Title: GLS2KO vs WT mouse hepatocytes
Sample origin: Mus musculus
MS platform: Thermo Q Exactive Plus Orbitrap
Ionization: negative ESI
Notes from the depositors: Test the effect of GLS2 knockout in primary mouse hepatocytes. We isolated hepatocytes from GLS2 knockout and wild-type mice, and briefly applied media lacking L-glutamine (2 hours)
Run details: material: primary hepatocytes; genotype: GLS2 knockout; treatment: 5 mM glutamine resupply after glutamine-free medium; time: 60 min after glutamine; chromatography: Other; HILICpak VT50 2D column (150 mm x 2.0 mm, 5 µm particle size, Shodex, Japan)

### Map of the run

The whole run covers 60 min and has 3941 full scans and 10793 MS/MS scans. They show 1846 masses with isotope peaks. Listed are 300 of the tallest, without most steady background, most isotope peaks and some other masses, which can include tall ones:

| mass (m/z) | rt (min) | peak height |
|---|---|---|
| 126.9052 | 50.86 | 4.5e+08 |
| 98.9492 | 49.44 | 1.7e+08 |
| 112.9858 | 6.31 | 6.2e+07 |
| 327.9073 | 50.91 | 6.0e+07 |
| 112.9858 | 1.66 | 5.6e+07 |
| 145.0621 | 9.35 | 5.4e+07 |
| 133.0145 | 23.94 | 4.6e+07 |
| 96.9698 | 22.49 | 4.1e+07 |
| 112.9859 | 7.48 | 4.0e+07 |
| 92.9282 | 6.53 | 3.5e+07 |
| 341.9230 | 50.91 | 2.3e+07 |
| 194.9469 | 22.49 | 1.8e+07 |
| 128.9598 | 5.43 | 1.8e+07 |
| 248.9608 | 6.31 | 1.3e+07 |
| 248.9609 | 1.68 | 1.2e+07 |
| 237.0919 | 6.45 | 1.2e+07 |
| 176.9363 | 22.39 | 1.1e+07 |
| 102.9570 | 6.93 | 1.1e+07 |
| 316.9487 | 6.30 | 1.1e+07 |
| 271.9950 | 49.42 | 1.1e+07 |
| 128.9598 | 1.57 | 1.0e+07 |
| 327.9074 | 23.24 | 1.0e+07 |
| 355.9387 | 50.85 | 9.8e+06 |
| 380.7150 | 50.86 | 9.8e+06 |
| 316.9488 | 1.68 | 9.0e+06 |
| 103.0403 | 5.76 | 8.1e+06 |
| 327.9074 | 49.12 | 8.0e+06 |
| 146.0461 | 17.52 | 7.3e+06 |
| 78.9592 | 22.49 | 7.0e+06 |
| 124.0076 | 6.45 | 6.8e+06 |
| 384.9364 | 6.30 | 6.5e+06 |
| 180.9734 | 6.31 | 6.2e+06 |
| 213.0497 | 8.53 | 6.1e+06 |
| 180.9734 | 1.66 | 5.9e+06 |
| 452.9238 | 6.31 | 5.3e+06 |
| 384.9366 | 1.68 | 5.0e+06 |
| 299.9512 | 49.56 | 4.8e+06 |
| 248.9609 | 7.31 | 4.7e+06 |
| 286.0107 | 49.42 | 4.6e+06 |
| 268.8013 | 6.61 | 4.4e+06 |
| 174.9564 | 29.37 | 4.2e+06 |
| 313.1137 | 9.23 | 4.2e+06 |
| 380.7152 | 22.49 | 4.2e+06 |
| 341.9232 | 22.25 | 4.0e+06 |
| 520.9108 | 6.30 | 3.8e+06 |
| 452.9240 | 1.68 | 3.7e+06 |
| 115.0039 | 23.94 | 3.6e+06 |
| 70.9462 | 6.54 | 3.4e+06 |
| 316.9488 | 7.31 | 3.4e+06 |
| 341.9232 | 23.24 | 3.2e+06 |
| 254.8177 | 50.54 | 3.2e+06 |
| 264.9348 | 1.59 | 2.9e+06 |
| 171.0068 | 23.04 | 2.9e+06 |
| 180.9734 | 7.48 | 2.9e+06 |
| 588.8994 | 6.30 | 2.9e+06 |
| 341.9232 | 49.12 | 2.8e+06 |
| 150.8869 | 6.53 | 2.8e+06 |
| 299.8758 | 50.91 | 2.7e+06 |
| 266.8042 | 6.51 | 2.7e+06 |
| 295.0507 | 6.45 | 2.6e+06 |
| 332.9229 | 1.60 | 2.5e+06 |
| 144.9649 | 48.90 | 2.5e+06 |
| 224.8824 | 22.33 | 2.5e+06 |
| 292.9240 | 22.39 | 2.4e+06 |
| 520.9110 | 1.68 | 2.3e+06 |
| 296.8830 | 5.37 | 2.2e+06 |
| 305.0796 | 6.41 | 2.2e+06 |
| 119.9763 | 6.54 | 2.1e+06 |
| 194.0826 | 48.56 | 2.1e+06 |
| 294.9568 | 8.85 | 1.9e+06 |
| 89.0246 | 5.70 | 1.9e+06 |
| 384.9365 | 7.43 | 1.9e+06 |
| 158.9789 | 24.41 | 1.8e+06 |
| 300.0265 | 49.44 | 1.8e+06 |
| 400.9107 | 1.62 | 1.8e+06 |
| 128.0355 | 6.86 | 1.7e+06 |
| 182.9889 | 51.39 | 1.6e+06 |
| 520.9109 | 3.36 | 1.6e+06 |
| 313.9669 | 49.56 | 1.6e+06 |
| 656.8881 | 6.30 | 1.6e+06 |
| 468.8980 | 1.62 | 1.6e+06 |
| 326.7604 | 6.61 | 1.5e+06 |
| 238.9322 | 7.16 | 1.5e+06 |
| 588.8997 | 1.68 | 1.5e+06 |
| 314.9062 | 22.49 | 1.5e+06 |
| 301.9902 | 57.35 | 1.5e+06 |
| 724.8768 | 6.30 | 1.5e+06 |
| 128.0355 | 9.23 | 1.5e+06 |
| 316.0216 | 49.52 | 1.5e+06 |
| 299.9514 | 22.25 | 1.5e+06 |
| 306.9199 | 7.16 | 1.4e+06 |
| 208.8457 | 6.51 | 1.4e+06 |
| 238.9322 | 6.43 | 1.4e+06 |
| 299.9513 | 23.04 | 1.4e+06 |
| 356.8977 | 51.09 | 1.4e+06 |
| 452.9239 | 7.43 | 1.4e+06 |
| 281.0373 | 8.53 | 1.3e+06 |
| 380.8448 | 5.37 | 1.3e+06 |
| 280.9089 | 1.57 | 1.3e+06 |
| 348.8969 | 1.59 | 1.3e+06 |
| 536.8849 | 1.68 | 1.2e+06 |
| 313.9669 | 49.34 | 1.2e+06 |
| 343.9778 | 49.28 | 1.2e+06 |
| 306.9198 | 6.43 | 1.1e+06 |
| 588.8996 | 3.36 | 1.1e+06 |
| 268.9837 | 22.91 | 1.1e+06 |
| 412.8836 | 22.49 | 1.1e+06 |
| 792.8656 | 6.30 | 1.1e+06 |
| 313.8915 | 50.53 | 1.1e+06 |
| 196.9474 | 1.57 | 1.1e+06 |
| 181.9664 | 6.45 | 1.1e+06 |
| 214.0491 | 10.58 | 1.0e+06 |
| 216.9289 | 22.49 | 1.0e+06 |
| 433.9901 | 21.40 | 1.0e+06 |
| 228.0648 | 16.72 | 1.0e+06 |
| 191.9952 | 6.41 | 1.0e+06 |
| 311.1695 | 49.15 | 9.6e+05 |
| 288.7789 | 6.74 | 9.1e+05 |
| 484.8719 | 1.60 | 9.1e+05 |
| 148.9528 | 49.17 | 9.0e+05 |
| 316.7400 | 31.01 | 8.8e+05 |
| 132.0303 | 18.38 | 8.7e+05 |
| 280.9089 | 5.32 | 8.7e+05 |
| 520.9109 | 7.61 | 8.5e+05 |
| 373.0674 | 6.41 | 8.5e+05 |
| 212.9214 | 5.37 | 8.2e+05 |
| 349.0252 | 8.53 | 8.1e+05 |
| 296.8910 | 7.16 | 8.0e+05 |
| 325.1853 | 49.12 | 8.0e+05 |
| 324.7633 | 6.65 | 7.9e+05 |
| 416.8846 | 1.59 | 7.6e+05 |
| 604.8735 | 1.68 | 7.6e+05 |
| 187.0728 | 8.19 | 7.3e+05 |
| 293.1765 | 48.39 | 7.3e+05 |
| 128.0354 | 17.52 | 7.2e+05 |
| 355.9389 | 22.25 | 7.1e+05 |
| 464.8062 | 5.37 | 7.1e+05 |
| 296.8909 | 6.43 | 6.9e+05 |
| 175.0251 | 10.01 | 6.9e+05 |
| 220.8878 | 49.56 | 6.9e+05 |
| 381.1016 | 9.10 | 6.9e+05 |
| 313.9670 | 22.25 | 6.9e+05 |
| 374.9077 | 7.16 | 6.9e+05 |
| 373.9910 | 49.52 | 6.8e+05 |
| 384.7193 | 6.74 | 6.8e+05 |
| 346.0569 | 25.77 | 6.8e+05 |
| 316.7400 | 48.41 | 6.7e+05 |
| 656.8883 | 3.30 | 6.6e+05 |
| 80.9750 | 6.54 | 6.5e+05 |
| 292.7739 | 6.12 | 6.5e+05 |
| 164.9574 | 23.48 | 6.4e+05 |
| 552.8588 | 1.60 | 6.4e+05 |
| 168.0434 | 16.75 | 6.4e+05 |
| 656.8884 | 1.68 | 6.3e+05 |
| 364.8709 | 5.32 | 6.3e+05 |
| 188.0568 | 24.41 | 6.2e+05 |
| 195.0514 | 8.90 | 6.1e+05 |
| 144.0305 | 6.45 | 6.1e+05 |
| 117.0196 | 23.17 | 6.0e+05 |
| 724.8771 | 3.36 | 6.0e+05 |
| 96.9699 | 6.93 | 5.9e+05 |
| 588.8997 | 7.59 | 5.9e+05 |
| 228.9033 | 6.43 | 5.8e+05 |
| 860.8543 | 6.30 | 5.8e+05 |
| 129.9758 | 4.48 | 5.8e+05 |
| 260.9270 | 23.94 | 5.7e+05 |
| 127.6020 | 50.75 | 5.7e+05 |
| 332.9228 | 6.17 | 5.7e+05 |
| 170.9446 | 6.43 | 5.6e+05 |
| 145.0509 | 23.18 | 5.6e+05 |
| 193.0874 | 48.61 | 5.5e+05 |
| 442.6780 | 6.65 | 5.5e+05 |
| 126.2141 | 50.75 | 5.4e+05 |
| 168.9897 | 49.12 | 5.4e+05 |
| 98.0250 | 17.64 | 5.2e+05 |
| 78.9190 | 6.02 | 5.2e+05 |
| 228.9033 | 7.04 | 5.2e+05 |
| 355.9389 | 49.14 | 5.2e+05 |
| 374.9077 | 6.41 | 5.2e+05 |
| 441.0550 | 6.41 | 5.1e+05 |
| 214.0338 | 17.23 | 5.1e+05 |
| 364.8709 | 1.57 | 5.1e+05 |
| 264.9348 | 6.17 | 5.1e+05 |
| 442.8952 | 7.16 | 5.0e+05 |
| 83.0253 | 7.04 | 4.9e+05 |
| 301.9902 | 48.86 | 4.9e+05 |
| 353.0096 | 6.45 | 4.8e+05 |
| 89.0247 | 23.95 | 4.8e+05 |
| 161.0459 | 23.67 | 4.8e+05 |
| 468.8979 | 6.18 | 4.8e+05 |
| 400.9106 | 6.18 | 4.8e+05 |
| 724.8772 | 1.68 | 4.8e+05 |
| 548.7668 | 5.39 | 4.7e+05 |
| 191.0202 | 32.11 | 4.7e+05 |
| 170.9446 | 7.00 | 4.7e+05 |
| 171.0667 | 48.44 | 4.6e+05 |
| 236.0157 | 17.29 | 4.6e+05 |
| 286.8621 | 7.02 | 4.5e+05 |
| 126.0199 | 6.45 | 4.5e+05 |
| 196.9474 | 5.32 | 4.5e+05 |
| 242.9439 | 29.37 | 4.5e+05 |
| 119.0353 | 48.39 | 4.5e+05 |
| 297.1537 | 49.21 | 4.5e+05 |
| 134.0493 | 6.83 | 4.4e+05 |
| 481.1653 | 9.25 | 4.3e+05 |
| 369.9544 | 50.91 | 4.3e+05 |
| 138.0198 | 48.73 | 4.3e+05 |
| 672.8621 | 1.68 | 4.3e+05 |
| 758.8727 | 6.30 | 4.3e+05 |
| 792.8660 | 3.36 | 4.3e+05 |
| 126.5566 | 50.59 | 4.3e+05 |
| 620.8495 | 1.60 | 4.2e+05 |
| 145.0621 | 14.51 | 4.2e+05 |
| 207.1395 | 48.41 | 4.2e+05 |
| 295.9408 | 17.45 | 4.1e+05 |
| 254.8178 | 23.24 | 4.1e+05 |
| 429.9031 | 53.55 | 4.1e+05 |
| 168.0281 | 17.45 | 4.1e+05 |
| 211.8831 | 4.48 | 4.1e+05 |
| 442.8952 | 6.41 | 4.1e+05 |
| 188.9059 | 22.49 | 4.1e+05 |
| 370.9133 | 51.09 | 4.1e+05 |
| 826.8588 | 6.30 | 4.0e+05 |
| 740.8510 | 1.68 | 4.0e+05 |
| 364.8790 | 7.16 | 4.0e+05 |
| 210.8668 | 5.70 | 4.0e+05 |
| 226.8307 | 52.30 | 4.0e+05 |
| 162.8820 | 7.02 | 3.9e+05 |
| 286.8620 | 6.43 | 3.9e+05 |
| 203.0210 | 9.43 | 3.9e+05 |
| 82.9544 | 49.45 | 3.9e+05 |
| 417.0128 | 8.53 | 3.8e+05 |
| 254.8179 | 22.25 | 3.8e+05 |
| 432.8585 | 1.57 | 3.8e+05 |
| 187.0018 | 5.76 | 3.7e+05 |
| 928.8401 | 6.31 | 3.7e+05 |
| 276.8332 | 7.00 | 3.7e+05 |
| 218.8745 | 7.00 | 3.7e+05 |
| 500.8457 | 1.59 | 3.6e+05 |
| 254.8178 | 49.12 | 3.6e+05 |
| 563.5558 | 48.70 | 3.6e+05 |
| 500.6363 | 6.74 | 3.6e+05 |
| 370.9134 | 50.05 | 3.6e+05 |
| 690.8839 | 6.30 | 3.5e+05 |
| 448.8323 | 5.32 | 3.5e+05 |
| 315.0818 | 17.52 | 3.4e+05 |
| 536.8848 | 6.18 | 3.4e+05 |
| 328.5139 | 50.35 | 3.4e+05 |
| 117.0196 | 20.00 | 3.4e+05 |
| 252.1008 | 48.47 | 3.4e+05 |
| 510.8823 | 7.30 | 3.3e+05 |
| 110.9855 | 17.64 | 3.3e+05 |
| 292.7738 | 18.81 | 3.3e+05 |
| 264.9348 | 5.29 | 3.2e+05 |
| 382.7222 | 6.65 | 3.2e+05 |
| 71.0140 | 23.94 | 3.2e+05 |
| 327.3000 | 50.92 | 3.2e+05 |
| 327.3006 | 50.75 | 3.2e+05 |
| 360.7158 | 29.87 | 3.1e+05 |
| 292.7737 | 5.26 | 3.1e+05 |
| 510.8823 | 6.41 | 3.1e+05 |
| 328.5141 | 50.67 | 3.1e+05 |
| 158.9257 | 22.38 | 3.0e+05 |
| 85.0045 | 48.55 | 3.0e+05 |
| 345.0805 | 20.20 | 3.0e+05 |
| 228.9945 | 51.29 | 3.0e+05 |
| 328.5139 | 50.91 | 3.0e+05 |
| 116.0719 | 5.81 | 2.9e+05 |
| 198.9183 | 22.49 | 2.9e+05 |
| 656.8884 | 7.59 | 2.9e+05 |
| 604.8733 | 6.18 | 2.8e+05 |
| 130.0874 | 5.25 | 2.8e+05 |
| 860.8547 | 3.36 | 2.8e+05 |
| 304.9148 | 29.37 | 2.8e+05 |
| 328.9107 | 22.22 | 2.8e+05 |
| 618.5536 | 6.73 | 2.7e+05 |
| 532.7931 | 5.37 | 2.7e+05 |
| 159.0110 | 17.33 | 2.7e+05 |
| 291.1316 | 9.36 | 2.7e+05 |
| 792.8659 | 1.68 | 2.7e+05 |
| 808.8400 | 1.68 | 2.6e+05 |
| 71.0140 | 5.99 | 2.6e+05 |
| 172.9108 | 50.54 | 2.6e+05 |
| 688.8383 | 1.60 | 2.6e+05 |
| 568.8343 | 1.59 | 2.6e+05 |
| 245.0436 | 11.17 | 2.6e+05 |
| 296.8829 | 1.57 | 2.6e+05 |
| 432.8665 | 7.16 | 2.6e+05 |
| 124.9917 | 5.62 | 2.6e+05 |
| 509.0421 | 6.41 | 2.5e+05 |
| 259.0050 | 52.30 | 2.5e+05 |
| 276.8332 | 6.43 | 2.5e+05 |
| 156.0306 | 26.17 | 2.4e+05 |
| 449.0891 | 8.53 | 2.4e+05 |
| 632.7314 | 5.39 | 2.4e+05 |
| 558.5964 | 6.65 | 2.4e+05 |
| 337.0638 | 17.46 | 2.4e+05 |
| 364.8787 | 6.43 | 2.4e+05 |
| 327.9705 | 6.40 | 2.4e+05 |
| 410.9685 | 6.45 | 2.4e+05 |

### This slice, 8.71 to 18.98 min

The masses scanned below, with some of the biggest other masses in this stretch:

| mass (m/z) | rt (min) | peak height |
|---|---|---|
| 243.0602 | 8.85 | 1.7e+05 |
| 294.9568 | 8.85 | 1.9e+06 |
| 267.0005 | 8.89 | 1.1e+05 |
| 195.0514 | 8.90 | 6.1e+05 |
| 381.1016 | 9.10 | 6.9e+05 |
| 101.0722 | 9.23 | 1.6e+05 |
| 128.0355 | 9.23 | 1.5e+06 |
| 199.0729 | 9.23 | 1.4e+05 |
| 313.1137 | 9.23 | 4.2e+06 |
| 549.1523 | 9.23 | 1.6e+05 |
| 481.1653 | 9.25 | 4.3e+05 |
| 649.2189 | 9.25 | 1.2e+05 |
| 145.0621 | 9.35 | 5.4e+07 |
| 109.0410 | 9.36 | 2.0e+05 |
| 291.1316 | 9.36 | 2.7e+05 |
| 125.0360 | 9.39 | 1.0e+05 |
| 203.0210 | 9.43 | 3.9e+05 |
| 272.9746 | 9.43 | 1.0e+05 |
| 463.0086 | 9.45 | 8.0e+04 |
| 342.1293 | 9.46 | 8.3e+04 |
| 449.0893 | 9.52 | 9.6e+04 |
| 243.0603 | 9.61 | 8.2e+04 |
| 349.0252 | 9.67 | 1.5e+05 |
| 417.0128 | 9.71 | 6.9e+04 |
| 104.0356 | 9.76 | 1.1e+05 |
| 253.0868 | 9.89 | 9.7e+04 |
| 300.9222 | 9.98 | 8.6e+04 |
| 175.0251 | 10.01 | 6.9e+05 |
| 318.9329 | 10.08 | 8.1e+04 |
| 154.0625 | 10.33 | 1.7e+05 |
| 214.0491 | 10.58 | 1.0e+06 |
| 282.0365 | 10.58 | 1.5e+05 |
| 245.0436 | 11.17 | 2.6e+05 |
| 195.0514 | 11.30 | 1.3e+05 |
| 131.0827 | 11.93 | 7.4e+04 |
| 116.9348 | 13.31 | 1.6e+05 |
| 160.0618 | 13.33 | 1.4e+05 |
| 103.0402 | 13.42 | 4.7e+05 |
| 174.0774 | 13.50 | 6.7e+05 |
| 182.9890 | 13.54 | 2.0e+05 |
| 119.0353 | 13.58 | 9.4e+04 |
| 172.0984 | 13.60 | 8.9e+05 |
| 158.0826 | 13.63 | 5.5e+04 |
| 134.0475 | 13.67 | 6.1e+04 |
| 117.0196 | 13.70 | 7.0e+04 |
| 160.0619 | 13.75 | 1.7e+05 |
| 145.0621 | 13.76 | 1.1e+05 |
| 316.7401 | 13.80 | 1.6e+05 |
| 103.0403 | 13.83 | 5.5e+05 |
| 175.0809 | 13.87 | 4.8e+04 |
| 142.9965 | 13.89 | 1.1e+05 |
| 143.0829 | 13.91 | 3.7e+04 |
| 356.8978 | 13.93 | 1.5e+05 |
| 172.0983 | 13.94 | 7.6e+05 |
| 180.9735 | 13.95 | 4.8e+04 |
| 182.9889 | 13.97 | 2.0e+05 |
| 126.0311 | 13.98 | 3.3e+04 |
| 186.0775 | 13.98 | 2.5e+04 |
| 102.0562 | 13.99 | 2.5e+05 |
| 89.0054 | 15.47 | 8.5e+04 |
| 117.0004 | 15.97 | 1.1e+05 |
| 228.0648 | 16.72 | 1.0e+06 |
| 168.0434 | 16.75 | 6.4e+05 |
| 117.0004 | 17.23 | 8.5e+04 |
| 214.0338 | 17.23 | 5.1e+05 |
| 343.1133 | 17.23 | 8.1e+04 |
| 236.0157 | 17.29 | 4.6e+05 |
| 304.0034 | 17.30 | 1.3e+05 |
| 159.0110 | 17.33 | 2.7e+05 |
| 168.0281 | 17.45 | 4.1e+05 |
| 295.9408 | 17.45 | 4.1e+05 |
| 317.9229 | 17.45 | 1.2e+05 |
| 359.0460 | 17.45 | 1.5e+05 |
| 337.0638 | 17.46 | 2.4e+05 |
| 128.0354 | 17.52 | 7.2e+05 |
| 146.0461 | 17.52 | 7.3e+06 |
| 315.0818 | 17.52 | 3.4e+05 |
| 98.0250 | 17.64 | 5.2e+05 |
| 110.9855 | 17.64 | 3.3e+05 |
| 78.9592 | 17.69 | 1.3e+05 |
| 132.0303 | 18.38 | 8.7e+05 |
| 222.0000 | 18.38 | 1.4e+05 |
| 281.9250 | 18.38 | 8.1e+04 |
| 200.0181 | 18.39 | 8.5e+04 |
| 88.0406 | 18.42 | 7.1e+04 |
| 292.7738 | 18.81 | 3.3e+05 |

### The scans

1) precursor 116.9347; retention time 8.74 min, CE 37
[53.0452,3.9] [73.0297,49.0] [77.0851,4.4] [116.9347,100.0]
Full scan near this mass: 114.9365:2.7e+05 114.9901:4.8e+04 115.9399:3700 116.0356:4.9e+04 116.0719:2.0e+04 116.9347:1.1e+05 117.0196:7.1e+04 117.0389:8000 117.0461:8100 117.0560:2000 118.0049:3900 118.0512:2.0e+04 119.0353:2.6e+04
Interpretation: Tentative composition C3H2Br-.

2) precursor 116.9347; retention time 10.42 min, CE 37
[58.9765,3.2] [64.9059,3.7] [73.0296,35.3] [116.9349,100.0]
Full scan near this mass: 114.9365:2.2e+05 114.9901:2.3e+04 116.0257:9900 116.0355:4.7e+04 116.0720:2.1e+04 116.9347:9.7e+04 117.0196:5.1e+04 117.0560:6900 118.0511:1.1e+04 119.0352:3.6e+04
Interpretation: Tentative composition C3H2Br-.

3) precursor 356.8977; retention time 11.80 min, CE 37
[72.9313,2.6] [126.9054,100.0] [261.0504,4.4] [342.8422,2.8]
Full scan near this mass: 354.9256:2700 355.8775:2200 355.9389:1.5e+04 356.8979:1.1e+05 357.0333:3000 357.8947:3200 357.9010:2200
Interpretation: Reads as inorganic or metal-containing ion. Confidence 0.65.

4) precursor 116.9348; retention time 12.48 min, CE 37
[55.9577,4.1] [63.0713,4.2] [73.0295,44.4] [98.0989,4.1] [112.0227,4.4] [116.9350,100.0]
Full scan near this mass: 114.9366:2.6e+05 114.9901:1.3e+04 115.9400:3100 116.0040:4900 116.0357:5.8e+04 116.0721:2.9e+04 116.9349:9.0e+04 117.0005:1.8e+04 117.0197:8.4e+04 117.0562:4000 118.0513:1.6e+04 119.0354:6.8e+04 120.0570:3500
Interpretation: Tentative composition C3H2Br-. The spectrum may be mixed.

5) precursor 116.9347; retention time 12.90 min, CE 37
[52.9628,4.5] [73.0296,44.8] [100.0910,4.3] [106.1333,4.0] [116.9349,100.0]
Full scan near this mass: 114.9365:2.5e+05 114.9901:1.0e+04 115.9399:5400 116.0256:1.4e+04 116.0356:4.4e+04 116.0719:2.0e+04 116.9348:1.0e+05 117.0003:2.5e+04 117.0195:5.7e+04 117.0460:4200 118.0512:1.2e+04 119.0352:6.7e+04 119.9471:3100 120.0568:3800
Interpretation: Tentative composition C3H2Br-.

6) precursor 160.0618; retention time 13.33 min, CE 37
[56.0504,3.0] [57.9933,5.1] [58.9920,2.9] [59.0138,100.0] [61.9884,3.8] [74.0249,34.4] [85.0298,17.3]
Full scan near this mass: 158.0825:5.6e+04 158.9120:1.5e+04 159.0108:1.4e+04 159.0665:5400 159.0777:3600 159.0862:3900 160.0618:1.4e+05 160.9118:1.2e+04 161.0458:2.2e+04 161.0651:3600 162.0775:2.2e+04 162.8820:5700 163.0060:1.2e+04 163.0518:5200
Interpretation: The ion is C6H10NO4-. Confidence 1.00.

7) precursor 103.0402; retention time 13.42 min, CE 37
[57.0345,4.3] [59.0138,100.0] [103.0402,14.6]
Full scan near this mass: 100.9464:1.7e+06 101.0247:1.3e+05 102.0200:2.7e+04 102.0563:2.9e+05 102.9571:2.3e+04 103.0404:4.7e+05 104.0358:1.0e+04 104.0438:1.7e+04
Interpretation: Assigned ions: 59.0138 C2H3O2-, 57.0345 C3H5O-. The ion is C4H7O3-. Confidence 1.00.

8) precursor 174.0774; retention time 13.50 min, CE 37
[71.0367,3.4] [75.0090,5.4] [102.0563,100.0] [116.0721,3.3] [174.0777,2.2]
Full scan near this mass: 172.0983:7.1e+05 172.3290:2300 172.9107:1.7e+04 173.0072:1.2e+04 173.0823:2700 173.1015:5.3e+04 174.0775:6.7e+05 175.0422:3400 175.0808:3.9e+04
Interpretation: Ion C7H12NO4-, likely [M-H]- of C7H13NO4; structure open. Confidence 0.98. Likely class: Carboxylic acids and derivatives.

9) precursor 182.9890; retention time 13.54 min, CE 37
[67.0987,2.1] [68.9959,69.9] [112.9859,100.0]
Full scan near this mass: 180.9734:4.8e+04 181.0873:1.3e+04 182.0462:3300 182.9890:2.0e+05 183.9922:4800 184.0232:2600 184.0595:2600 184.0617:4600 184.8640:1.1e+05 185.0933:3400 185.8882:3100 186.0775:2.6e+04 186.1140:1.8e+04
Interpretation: The ion is C3HF6O2-. Confidence 0.99.

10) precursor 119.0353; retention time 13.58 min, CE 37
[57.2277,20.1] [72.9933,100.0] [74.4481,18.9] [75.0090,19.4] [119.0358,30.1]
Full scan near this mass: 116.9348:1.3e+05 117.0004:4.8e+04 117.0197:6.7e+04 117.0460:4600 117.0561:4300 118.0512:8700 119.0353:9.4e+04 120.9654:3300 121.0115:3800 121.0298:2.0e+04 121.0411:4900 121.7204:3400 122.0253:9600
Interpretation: Mass differences fit C2H6O to 72.9933. The ion is C4H7O4-. Confidence 1.00.

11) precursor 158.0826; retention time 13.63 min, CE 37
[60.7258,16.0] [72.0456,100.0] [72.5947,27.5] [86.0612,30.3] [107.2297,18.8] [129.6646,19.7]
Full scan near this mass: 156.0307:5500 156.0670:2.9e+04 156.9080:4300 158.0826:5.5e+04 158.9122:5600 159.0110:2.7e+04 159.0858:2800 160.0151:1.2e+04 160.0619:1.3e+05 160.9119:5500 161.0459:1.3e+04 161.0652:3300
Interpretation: Assigned ions: 86.0612 C4H8NO-, 72.0456 C3H6NO-. Ion C7H12NO3-, likely [M-H]- of C7H13NO3; structure open. Confidence 0.97.

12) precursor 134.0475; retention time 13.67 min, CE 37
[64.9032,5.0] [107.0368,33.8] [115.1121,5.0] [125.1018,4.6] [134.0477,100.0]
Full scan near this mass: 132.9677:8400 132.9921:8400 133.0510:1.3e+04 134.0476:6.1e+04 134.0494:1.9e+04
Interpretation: Ion C5H4N5-, likely [M-H]- of C5H5N5; structure open. Confidence 0.98.
Ranked candidates for C5H5N5 [M-H]-:
  Adenine, Nc1nc[nH]c2ncnc1-2: 0.49
  1H-Pyrazolo[3,4-d]pyrimidin-4-amine, Nc1ncnc2[nH]ncc12: 0.04
  other: 0.47

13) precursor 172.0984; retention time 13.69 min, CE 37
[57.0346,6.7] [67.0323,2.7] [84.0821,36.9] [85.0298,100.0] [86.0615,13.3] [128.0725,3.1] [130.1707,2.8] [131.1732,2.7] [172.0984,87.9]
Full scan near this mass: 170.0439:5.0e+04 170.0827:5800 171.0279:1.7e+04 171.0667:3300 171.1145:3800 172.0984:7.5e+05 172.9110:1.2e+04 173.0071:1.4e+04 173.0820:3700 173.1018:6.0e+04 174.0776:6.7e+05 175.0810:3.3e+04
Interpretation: Ion C8H14NO3-, likely [M-H]- of C8H15NO3; structure open. Confidence 0.99.
Ranked candidates for C8H15NO3 [M-H]-:
  CC(C)(C(=O)O)N1CCOCC1: 0.33
  other: 0.67

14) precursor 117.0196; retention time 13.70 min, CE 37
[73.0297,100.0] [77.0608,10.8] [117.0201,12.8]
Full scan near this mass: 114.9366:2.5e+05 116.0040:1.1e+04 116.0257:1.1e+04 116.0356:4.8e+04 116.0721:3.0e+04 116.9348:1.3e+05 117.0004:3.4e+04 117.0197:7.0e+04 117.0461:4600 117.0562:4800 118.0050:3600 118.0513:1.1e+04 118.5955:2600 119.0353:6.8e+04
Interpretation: Ion C4H5O4-, likely [M-H]- of C4H6O4; structure open. Confidence 0.93.
Ranked candidates for C4H6O4 [M-H]-:
  Succinic acid, O=C(O)CCC(=O)O: 0.08
  CC(O)C(=O)C(=O)O: 0.07
  Methylmalonic acid, CC(C(=O)O)C(=O)O: 0.03
  other: 0.82

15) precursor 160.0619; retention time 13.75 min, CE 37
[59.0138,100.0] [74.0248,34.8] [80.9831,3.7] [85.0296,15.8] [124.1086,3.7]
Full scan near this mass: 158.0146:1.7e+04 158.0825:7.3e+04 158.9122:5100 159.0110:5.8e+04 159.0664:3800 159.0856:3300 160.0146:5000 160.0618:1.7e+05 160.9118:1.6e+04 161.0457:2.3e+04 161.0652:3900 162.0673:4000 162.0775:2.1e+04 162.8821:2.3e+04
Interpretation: The ion is C6H10NO4-. Confidence 1.00.

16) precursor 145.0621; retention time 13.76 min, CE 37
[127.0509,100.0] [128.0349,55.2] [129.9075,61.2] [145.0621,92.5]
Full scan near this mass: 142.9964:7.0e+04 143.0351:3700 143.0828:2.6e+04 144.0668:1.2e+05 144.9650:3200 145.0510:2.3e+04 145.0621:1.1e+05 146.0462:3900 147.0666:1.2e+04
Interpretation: The ion is C5H9N2O3-. Confidence 1.00.

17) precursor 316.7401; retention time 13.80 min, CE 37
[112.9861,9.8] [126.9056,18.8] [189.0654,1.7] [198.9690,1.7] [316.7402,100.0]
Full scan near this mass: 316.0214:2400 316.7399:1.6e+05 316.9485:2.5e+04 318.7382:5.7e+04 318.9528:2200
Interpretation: Reads as inorganic or metal-containing ion. Confidence 0.65.

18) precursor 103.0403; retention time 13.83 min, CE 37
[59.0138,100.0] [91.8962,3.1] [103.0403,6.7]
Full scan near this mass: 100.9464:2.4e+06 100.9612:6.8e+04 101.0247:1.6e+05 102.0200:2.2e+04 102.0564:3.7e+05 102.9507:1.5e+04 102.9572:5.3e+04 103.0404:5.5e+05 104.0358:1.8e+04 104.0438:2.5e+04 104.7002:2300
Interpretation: The ion is C4H7O3-. This scan alone may not settle the call. Confidence 0.98.

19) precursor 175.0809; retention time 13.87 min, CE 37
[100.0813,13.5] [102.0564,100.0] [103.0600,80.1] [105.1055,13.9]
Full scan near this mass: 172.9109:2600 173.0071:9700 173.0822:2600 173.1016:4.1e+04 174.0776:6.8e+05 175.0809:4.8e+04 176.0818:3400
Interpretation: The ion is C7H12NO4-. What was isolated is the M+1 isotope of that ion.

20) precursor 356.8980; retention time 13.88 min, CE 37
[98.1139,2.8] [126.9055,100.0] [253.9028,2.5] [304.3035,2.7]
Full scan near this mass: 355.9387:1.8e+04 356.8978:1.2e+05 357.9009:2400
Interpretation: Reads as inorganic or metal-containing ion. Confidence 0.65.

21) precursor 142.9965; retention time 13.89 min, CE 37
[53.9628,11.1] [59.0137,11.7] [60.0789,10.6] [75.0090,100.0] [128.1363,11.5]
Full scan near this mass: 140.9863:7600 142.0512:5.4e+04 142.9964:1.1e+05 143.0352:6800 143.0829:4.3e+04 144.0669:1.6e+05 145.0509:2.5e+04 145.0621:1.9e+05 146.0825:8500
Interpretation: Formula: undetermined. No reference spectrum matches.

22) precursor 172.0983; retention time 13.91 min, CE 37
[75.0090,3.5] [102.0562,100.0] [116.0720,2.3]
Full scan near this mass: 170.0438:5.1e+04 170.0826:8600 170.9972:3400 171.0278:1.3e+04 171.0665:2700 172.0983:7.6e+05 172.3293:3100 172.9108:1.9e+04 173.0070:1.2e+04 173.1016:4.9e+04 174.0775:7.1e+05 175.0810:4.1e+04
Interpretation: Ion C8H14NO3-, likely [M-H]- of C8H15NO3; structure open. Confidence 0.98. Likely class: Carboxylic acids and derivatives.

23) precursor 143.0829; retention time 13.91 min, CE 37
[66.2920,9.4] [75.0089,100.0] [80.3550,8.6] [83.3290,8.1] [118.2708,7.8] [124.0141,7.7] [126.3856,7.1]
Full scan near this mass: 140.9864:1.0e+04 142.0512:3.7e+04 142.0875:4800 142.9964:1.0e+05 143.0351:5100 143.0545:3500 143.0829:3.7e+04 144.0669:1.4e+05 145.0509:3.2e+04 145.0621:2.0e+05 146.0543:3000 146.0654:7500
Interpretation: Tentative composition C6H11N2O2-. This scan alone may not settle the call. Some main peaks are unassigned, so the spectrum may be mixed. The spectrum may be mixed.

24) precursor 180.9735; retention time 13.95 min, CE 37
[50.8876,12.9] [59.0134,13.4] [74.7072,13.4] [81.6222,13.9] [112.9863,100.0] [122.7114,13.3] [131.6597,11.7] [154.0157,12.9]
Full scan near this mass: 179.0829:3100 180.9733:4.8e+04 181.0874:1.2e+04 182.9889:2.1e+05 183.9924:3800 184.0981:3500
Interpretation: Reads as salt cluster ion (C3HO4F3Na-). Confidence 0.97.

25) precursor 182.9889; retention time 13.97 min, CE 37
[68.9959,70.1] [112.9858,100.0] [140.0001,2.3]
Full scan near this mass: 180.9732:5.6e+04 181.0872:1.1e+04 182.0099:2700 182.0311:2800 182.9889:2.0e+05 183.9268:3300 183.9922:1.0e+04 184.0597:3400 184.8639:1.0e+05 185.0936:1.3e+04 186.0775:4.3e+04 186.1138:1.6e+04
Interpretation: Tentative composition C3HF6O2-. Confidence 0.78.

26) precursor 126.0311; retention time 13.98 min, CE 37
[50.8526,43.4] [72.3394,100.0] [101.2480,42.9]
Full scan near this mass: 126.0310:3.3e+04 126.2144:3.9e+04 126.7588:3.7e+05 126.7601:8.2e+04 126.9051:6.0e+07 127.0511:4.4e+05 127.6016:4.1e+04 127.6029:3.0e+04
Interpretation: Tentative composition C4H4N3O2-. This ion alone may not settle the call. Some main peaks are unassigned, so the spectrum may be mixed. The spectrum may be mixed.

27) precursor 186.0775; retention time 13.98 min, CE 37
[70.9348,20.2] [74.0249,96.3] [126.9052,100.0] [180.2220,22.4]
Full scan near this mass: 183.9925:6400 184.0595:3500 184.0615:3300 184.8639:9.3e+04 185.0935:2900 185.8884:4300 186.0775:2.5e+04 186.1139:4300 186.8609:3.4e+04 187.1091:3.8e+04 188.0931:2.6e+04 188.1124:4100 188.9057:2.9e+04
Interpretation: Ion C8H12NO4-, likely [M-H]- of C8H13NO4; structure open.

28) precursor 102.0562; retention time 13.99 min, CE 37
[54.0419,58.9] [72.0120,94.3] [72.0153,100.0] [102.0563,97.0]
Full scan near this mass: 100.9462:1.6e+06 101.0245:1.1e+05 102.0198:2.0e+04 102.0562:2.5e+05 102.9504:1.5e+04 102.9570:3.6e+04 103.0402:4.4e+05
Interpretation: The ion is C4H8NO2-. May be an in-source fragment. Some main peaks are unassigned, so the spectrum may be mixed.

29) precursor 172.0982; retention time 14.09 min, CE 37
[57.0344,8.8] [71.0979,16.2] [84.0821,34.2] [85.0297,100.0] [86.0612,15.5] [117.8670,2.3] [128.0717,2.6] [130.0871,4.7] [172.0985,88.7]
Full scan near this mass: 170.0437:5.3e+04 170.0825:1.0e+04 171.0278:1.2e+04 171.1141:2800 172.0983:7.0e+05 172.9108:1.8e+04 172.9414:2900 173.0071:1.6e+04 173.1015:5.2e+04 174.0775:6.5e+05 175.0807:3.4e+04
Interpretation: Ion C8H14NO3-, likely [M-H]- of C8H15NO3; structure open. Confidence 0.99.
Ranked candidates for C8H15NO3 [M-H]-:
  CC(C)(C(=O)O)N1CCOCC1: 0.33
  other: 0.67

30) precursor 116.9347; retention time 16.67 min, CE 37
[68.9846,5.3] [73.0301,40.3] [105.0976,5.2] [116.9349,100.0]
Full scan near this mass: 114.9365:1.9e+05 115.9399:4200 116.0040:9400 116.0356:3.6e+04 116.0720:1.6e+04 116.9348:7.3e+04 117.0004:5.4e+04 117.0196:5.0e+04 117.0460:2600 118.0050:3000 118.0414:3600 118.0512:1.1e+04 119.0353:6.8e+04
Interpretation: Tentative composition C3H2Br-. The spectrum may be mixed.

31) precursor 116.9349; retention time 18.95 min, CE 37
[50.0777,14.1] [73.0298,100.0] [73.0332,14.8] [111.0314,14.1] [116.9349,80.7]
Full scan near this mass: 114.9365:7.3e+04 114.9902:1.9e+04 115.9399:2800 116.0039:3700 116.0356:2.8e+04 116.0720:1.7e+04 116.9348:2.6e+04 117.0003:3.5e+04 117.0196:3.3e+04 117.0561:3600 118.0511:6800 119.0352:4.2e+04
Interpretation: Tentative composition C3H2Br-. Some main peaks are unassigned, so the spectrum may be mixed. The spectrum may be mixed.

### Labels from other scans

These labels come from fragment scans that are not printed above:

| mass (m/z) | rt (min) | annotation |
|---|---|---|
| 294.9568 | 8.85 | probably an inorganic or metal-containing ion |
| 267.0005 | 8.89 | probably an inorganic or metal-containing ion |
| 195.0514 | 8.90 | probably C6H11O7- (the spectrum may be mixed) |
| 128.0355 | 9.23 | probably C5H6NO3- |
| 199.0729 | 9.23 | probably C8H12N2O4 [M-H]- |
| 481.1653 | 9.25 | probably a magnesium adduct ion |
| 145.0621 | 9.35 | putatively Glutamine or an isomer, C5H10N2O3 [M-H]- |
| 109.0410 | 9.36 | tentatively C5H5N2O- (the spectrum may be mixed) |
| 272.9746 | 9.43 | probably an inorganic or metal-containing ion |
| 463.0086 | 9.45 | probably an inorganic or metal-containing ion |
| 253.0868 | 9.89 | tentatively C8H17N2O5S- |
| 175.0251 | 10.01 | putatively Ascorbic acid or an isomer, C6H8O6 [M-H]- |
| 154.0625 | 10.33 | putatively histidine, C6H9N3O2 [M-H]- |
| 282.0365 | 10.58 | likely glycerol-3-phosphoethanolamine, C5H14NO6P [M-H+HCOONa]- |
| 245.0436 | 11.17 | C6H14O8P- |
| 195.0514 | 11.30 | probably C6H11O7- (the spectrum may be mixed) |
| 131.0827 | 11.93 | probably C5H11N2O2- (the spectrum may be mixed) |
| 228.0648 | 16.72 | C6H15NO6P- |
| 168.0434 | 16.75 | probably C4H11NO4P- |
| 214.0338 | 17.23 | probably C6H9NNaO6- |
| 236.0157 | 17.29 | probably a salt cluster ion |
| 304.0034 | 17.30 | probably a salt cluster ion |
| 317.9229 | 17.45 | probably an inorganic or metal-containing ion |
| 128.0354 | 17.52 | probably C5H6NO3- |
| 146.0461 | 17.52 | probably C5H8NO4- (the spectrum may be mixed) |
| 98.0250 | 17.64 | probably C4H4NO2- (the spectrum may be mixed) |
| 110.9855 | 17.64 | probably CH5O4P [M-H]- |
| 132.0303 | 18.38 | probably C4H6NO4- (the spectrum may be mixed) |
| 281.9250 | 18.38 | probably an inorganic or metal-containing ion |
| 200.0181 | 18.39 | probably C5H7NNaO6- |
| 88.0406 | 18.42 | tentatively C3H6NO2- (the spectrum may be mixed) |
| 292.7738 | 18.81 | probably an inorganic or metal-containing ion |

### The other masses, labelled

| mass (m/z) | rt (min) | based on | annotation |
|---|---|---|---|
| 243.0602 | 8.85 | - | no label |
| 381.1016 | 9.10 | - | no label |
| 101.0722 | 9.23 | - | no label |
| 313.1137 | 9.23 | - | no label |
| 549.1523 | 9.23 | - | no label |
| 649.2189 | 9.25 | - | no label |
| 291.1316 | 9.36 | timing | probably [2M-H]- of the molecule that gives 145.0621 (putatively Glutamine or an isomer) |
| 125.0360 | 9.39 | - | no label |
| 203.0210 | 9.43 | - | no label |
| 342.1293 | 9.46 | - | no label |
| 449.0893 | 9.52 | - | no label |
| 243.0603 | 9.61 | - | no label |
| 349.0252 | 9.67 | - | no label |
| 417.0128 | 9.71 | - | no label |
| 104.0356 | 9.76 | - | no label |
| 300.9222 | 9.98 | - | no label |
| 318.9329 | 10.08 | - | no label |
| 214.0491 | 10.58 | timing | probably [M-H]- of the molecule that gives 282.0365 (likely glycerol-3-phosphoethanolamine) |
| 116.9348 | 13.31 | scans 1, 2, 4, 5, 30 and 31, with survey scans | probably an isotope peak of 114.9365, and not the ion that its scan alone suggests |
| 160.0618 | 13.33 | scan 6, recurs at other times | C6H10NO4- (perhaps background, or a peak's tail) |
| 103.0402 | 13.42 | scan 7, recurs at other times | C4H7O3- (perhaps background, or a peak's tail) |
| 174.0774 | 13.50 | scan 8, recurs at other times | probably C7H13NO4 [M-H]- (perhaps background, or a peak's tail) |
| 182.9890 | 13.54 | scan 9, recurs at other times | C3HF6O2- (perhaps background, or a peak's tail) |
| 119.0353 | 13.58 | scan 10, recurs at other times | C4H7O4- (perhaps background, or a peak's tail) |
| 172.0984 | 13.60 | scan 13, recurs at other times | probably C8H15NO3 [M-H]- (perhaps background, or a peak's tail) |
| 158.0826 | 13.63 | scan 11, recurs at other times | probably C7H13NO3 [M-H]- (perhaps background, or a peak's tail) |
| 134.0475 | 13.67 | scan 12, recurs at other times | probably C5H5N5 [M-H]- (perhaps background, or a peak's tail) |
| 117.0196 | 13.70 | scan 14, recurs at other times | probably C4H6O4 [M-H]- (perhaps background, or a peak's tail) |
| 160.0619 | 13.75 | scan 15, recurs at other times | C6H10NO4- (perhaps background, or a peak's tail) |
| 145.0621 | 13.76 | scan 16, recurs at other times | C5H9N2O3- (perhaps background, or a peak's tail) |
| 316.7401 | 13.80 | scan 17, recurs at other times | probably an inorganic or metal-containing ion (perhaps background, or a peak's tail) |
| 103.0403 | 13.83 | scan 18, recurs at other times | probably C4H7O3- (perhaps background, or a peak's tail) |
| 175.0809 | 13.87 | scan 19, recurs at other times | perhaps an isotope peak of C7H12NO4- (perhaps background, or a peak's tail) |
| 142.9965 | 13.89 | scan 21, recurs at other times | no label (perhaps background, or a peak's tail) |
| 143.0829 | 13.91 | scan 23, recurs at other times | tentatively C6H11N2O2- (the spectrum may be mixed) (perhaps background, or a peak's tail) |
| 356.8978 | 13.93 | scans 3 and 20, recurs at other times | probably an inorganic or metal-containing ion (perhaps background, or a peak's tail) |
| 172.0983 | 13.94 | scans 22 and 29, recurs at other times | probably C8H15NO3 [M-H]- (perhaps background, or a peak's tail) |
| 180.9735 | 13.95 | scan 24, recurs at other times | probably a salt cluster ion (perhaps background, or a peak's tail) |
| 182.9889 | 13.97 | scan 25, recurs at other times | tentatively C3HF6O2- (perhaps background, or a peak's tail) |
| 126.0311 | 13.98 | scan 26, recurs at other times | tentatively C4H4N3O2- (the spectrum may be mixed) (perhaps background, or a peak's tail) |
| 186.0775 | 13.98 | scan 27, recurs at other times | probably C8H13NO4 [M-H]- (perhaps background, or a peak's tail) |
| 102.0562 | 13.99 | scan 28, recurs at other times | probably C4H8NO2- (the spectrum may be mixed) (perhaps background, or a peak's tail) |
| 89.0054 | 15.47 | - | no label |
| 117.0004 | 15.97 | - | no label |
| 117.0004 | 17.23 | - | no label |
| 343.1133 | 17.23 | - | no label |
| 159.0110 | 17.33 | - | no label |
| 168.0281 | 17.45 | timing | probably [M+Na-2H]- of the molecule that gives 146.0461 (C5H9NO4) |
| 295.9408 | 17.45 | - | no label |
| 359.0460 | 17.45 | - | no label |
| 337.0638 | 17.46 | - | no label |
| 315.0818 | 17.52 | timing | probably [2M+Na-2H]- of the molecule that gives 146.0461 (C5H9NO4) |
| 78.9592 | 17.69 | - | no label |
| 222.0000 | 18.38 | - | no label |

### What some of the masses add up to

- At 9.35 min, 2 masses probably come from one molecule, putatively Glutamine or an isomer (C5H10N2O3): 145.0621 [M-H]- and 291.1316 [2M-H]-.
- At 10.58 min, 2 masses probably come from one molecule, likely glycerol-3-phosphoethanolamine (C5H14NO6P): 282.0365 [M-H+HCOONa]- and 214.0491 [M-H]-.
- At 17.52 min, 3 masses probably come from one molecule, C5H9NO4: 146.0461 [M-H]-, 168.0281 [M+Na-2H]- and 315.0818 [2M+Na-2H]-.